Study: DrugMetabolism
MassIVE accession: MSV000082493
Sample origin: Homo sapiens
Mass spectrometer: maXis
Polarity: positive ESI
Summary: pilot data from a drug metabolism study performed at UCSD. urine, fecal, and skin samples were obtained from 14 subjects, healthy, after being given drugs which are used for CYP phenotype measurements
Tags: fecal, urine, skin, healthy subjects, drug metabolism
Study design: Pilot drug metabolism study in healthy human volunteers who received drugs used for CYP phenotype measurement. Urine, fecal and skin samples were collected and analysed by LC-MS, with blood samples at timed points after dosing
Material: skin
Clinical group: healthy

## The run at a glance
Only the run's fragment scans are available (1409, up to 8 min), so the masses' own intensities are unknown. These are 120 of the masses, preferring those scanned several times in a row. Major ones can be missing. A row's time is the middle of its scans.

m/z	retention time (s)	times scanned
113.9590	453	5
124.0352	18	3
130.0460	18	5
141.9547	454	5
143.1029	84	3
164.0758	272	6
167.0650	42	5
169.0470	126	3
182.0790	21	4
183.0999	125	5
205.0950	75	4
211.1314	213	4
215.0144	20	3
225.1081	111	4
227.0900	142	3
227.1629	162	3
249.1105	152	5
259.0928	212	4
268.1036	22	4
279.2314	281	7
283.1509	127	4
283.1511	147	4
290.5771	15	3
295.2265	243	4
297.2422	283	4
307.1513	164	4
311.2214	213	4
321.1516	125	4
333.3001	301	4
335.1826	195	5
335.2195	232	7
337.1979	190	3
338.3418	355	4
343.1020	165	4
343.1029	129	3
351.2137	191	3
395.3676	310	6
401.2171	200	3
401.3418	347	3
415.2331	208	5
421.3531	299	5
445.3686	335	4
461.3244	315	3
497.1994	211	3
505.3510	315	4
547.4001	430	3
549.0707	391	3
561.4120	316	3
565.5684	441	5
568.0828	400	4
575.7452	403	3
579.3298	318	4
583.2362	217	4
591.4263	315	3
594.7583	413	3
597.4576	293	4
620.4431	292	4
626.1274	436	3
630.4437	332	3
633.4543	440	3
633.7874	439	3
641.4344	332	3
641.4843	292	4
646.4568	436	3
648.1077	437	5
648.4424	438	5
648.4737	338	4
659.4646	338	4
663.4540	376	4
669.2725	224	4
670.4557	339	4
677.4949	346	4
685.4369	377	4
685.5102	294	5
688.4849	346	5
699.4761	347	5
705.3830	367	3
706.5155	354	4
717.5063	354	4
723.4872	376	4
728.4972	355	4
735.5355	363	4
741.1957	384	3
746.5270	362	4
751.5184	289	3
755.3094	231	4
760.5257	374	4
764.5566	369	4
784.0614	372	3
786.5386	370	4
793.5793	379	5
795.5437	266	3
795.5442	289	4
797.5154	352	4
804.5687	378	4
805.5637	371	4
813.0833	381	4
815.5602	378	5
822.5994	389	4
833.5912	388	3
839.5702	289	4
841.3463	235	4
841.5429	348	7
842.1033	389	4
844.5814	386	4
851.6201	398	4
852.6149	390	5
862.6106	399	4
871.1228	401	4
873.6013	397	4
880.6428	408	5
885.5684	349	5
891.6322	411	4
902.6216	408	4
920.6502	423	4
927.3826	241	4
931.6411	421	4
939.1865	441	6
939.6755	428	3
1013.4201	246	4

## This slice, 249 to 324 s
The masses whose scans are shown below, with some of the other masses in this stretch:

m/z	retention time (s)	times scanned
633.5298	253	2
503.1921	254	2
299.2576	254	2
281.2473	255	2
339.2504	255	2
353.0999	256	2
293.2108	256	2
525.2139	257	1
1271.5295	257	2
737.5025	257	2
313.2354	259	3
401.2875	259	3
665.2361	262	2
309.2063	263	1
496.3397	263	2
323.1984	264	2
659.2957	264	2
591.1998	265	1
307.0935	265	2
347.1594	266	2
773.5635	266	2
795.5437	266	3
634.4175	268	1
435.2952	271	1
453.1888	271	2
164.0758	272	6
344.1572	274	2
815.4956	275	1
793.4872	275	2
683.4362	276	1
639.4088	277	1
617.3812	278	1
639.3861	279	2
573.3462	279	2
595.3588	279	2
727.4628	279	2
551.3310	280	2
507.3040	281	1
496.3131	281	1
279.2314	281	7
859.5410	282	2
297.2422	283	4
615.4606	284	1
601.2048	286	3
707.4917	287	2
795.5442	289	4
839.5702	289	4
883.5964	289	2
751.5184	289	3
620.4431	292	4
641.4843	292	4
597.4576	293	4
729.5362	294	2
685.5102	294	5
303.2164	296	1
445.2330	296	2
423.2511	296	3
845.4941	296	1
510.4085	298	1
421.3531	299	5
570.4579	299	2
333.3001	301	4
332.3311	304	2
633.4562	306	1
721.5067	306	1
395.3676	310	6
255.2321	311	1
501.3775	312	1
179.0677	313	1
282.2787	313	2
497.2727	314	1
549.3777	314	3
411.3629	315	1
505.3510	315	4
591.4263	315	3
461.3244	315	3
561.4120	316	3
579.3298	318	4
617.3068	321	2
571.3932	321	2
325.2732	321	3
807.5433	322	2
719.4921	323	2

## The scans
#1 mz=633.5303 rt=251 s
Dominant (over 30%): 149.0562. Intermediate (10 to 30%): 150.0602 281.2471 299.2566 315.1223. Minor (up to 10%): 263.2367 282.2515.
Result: Tentative composition C36H73O8+. Much of the strong signal is not assigned to this ion.

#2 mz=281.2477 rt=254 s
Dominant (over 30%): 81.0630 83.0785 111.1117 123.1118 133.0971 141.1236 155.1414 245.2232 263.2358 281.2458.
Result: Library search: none. Formula: undetermined. Precursor loses H2O to 263.2358.

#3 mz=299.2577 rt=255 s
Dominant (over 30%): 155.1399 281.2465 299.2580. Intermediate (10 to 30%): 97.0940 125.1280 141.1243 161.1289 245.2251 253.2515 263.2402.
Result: The ion is C18H35O3+.

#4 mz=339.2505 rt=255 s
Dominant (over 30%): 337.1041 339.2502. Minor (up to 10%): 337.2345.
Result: Tentative composition C18H36NaO4+. Much of the strong signal is not assigned to this ion.

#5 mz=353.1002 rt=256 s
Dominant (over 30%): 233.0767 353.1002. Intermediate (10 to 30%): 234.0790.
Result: Ion C18H18NaO6+, likely [M+Na]+ of C18H18O6; structure open. This scan alone may not settle the call. (p = 0.84).
Possible structures for C18H18O6 [M+Na]+ (probability): 0.18 O=C(OCCOCCOC(=O)c1ccccc1O)c1ccccc1 (in silico); 0.82 other
Annotated peaks: 233.0767 = C11H14NaO4+ (loss of C7H4O2); 353.1002 = C18H18NaO6+ (precursor)

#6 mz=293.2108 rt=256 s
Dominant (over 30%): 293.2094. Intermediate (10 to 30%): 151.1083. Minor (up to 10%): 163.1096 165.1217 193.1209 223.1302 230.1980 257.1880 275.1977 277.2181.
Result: Tentative composition C18H29O3+.

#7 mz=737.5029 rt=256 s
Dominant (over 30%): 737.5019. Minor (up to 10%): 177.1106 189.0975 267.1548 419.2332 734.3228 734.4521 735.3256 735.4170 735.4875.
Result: Tentative composition C36H74NaO13+. This ion alone may not settle the call.

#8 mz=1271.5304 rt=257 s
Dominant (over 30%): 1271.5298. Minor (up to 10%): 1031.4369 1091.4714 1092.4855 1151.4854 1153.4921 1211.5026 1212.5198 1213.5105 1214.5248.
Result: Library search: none. Formula: undetermined. Precursor loses C2H4O2 to 1211.5026, C6H12O6 to 1091.4714.

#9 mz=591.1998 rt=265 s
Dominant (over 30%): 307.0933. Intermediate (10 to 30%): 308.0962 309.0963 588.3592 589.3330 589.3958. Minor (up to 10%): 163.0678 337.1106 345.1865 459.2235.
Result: The ion is C34H32NaO8+. This scan alone may not settle the call. (p = 0.95).
Annotated peaks: 459.2235 = C31H32NaO2+ (loss of C3O6)

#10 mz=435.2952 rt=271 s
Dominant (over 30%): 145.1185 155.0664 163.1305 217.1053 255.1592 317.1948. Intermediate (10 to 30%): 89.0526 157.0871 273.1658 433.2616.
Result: Tentative composition C22H43O8+. This scan alone may not settle the call.

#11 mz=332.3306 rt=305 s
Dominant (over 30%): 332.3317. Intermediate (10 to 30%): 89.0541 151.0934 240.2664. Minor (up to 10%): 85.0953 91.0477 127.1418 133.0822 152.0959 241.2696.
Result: The ion is C23H42N+.

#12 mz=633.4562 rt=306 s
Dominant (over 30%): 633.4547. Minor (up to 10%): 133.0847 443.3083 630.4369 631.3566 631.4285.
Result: Tentative composition C32H66NaO10+. This ion alone may not settle the call.

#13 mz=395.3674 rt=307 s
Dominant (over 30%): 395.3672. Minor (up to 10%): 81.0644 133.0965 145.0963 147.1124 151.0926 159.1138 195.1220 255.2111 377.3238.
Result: Tentative composition C29H47+. This scan alone may not settle the call.

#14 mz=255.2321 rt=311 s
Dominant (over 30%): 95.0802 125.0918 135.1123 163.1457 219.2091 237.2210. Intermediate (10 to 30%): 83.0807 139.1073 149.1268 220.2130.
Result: The ion is C16H31O2+. Much of the strong signal is not assigned to this ion.

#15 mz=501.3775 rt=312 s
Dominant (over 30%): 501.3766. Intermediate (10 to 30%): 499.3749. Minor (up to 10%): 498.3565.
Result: Tentative composition C26H54NaO7+. This ion alone may not settle the call.

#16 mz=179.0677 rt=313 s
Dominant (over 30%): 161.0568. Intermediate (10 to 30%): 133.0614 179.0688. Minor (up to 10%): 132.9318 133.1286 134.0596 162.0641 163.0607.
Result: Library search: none. Candidate ion formulas, none certain: C8H12NaO3+ 0.24. Precursor loses H2O to 161.0568, CH2O2 to 133.0614.

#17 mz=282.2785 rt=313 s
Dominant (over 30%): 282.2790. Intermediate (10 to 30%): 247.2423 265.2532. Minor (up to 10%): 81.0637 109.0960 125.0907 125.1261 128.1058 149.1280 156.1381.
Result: The ion is C18H36NO+.

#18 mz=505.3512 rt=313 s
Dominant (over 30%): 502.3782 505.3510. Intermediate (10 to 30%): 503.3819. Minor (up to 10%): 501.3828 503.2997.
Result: Tentative composition C28H50NaO6+. This ion alone may not settle the call.

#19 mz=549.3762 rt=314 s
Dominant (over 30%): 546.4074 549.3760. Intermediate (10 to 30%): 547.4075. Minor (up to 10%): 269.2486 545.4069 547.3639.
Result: Tentative composition C32H53O7+. This scan alone may not settle the call.

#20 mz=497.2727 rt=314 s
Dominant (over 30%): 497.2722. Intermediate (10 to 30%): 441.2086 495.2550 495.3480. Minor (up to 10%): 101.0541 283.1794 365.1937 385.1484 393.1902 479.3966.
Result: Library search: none. Formula: undetermined. Precursor loses C4H8 to 441.2086.

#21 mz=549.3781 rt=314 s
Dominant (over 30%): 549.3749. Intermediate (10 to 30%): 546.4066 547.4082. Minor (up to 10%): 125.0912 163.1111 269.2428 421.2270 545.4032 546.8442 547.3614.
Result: Tentative composition C32H53O7+. This scan alone may not settle the call.

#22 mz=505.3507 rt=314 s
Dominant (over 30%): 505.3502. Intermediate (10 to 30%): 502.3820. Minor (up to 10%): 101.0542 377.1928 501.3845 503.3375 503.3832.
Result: Tentative composition C28H50NaO6+. This ion alone may not settle the call.

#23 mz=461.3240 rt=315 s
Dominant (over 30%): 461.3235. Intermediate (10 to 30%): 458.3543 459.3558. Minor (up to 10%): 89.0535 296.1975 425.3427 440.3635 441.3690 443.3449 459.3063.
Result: Tentative composition C28H45O5+. This scan alone may not settle the call.

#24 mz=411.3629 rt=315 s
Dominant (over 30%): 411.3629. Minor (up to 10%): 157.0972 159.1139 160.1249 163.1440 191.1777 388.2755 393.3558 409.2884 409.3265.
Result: Tentative composition C29H47O+. This scan alone may not settle the call.

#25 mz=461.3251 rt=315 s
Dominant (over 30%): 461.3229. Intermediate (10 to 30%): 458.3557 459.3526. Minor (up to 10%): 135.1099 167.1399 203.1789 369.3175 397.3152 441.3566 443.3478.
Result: Tentative composition C28H45O5+. This scan alone may not settle the call.

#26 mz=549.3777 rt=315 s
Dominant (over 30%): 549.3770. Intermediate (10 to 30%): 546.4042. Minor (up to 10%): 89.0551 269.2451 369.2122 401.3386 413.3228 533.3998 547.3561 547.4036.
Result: Tentative composition C32H53O7+. This scan alone may not settle the call.

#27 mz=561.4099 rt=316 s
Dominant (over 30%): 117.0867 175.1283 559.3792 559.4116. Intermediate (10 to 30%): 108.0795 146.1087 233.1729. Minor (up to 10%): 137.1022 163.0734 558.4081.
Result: Tentative composition C34H57O6+. This scan alone may not settle the call. Much of the strong signal is not assigned to this ion.

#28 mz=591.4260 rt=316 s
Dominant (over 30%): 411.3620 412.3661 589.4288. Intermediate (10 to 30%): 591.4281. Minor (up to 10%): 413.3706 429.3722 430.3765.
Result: Ion C35H59O7+, likely [M+H]+ of C35H58O7; structure open.

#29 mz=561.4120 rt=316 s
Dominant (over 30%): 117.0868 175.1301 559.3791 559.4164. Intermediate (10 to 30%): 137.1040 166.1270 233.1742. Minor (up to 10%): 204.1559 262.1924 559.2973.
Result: Tentative composition C34H57O6+. This scan alone may not settle the call. Much of the strong signal is not assigned to this ion.

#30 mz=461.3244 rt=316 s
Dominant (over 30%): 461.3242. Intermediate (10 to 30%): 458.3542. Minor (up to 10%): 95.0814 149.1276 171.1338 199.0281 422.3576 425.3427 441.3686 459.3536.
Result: Tentative composition C28H45O5+. This scan alone may not settle the call.

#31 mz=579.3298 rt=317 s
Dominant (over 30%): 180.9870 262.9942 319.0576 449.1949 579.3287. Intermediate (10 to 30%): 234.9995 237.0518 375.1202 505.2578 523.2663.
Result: Tentative composition C28H52O10P+. (p = 0.67).
Annotated peaks: 180.9870 = C4H6O6P+; 449.1949 = C20H34O9P+ (loss of C8H18O); 505.2578 = C24H42O9P+ (loss of C4H10O); 523.2663 = C24H44O10P+ (loss of C4H8); 579.3287 = C28H52O10P+ (precursor)

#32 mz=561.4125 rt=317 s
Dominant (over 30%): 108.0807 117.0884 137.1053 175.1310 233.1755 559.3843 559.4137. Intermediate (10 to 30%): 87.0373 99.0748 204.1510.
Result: Tentative composition C34H57O6+. This scan alone may not settle the call. Much of the strong signal is not assigned to this ion.

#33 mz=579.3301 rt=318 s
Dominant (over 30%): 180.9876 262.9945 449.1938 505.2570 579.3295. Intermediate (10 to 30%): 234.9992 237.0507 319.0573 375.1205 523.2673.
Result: Tentative composition C28H52O10P+. (p = 0.67).
Annotated peaks: 180.9876 = C4H6O6P+; 237.0507 = C8H14O6P+; 449.1938 = C20H34O9P+ (loss of C8H18O); 505.2570 = C24H42O9P+ (loss of C4H10O); 523.2673 = C24H44O10P+ (loss of C4H8); 579.3295 = C28H52O10P+ (precursor)

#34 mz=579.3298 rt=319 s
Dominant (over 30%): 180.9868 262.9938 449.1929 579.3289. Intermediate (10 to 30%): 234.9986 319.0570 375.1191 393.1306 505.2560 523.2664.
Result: Tentative composition C28H52O10P+. (p = 0.67).
Annotated peaks: 234.9986 = C7H8O7P+; 393.1306 = C16H26O9P+ (loss of C12H26O); 449.1929 = C20H34O9P+ (loss of C8H18O); 505.2560 = C24H42O9P+ (loss of C4H10O); 523.2664 = C24H44O10P+ (loss of C4H8); 579.3289 = C28H52O10P+ (precursor)

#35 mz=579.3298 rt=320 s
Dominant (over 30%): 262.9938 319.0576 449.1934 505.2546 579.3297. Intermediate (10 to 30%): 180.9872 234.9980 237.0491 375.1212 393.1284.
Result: Tentative composition C28H52O10P+. (p = 0.67).
Annotated peaks: 180.9872 = C4H6O6P+; 234.9980 = C7H8O7P+; 237.0491 = C8H14O6P+; 393.1284 = C16H26O9P+ (loss of C12H26O); 449.1934 = C20H34O9P+ (loss of C8H18O); 505.2546 = C24H42O9P+ (loss of C4H10O); 579.3297 = C28H52O10P+ (precursor)

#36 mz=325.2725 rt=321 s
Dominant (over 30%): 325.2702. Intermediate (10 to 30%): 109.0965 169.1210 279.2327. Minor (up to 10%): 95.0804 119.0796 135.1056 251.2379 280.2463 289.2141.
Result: Tentative composition C20H37O3+.

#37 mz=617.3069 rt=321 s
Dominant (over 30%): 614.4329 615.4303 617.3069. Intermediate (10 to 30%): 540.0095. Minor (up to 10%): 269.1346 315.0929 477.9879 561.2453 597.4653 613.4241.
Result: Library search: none. Formula: undetermined. Precursor loses C4H8 to 561.2453.

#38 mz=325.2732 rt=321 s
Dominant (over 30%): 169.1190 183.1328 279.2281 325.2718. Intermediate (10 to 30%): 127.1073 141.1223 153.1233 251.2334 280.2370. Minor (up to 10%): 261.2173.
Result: The ion is C20H37O3+. This scan alone may not settle the call.

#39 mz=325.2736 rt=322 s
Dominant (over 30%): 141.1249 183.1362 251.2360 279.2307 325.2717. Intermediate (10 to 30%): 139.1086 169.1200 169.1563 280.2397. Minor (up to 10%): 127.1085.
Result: A weak lead: FA 18:2;O ethyl ester, C20H36O3, [M+H]+. (p = 0.50).
Annotated peaks: 169.1200 = C10H17O2+ (loss of C10H20O); 169.1563 = C11H21O+ (loss of C9H16O2); 183.1362 = C11H19O2+ (loss of C9H18O); 251.2360 = C17H31O+ (loss of C3H6O2); 279.2307 = C18H31O2+ (loss of C2H6O); 325.2717 = C20H37O3+ (precursor)

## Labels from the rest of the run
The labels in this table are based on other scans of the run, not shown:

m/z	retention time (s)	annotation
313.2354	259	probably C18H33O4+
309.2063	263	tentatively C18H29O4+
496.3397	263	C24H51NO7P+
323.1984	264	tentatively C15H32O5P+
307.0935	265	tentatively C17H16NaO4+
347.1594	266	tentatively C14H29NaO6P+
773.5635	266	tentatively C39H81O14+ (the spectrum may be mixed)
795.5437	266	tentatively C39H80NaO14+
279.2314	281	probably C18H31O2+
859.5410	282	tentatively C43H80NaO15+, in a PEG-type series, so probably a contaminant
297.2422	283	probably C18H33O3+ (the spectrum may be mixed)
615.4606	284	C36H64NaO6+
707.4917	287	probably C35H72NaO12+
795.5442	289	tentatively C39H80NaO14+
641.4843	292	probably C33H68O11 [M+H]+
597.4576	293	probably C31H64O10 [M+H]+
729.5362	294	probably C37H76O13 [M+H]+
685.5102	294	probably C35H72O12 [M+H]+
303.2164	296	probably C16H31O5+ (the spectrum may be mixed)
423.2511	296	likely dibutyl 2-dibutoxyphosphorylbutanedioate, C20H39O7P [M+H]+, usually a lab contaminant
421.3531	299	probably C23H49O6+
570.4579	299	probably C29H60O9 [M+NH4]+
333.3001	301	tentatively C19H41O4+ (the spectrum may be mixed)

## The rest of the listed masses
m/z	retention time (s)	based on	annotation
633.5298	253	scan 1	tentatively C36H73O8+ (the spectrum may be mixed)
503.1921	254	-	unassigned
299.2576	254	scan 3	probably C18H35O3+
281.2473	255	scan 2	unassigned
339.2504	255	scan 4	tentatively C18H36NaO4+ (the spectrum may be mixed)
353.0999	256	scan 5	probably C18H18O6 [M+Na]+
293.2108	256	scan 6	tentatively C18H29O3+
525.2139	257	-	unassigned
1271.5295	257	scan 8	unassigned
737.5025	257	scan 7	tentatively C36H74NaO13+
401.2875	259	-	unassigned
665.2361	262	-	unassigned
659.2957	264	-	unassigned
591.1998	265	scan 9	probably C34H32NaO8+
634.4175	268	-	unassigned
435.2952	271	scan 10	tentatively C22H43O8+
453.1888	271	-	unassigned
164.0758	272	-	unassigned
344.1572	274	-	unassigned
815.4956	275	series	likely a PEG-type polymer or detergent, in a series 44.026 Da apart in neutral mass
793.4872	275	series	likely a PEG-type polymer or detergent, in a series 44.026 Da apart in neutral mass
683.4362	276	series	likely a PEG-type polymer or detergent, in a series 44.026 Da apart in neutral mass
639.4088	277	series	likely a PEG-type polymer or detergent, in a series 44.026 Da apart in neutral mass
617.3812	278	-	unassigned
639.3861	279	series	likely a PEG-type polymer or detergent, in a series 44.026 Da apart in neutral mass
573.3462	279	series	likely a PEG-type polymer or detergent, in a series 44.026 Da apart in neutral mass
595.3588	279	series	likely a PEG-type polymer or detergent, in a series 44.026 Da apart in neutral mass
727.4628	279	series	likely a PEG-type polymer or detergent, in a series 44.026 Da apart in neutral mass
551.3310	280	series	likely a PEG-type polymer or detergent, in a series 44.026 Da apart in neutral mass
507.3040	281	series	likely a PEG-type polymer or detergent, in a series 44.026 Da apart in neutral mass
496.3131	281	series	likely a PEG-type polymer or detergent, in a series 44.026 Da apart in neutral mass
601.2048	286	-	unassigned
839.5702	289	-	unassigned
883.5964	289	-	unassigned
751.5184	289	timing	probably [M+Na]+ of the molecule that gives 729.5362 (C37H76O13)
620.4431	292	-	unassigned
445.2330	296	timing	probably [M+Na]+ of the molecule that gives 423.2511 (likely dibutyl 2-dibutoxyphosphorylbutanedioate), usually a lab contaminant
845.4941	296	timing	probably [2M+H]+ of the molecule that gives 423.2511 (likely dibutyl 2-dibutoxyphosphorylbutanedioate), usually a lab contaminant
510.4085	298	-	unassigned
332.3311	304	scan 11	probably C23H42N+
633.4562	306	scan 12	tentatively C32H66NaO10+
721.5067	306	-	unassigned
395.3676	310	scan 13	tentatively C29H47+
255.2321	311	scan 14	probably C16H31O2+ (the spectrum may be mixed)
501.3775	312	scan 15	tentatively C26H54NaO7+
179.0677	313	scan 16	unassigned
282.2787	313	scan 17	probably C18H36NO+
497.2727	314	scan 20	unassigned
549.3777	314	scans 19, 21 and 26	tentatively C32H53O7+
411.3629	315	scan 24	tentatively C29H47O+
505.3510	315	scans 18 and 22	tentatively C28H50NaO6+
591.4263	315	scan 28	probably C35H58O7 [M+H]+
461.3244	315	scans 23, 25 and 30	tentatively C28H45O5+
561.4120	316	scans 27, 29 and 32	tentatively C34H57O6+ (the spectrum may be mixed)
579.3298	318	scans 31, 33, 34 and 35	tentatively C28H52O10P+
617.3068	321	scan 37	unassigned
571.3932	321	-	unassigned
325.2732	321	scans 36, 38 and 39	tentatively FA 18:2;O ethyl ester, C20H36O3 [M+H]+
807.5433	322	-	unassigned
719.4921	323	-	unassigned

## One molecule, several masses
- At 294 s, 2 masses probably come from one molecule, C37H76O13: 729.5362 [M+H]+ and 751.5184 [M+Na]+.
- At 296 s, 3 masses probably come from one molecule, likely dibutyl 2-dibutoxyphosphorylbutanedioate (C20H39O7P), usually a lab contaminant: 423.2511 [M+H]+, 445.2330 [M+Na]+ and 845.4941 [2M+H]+.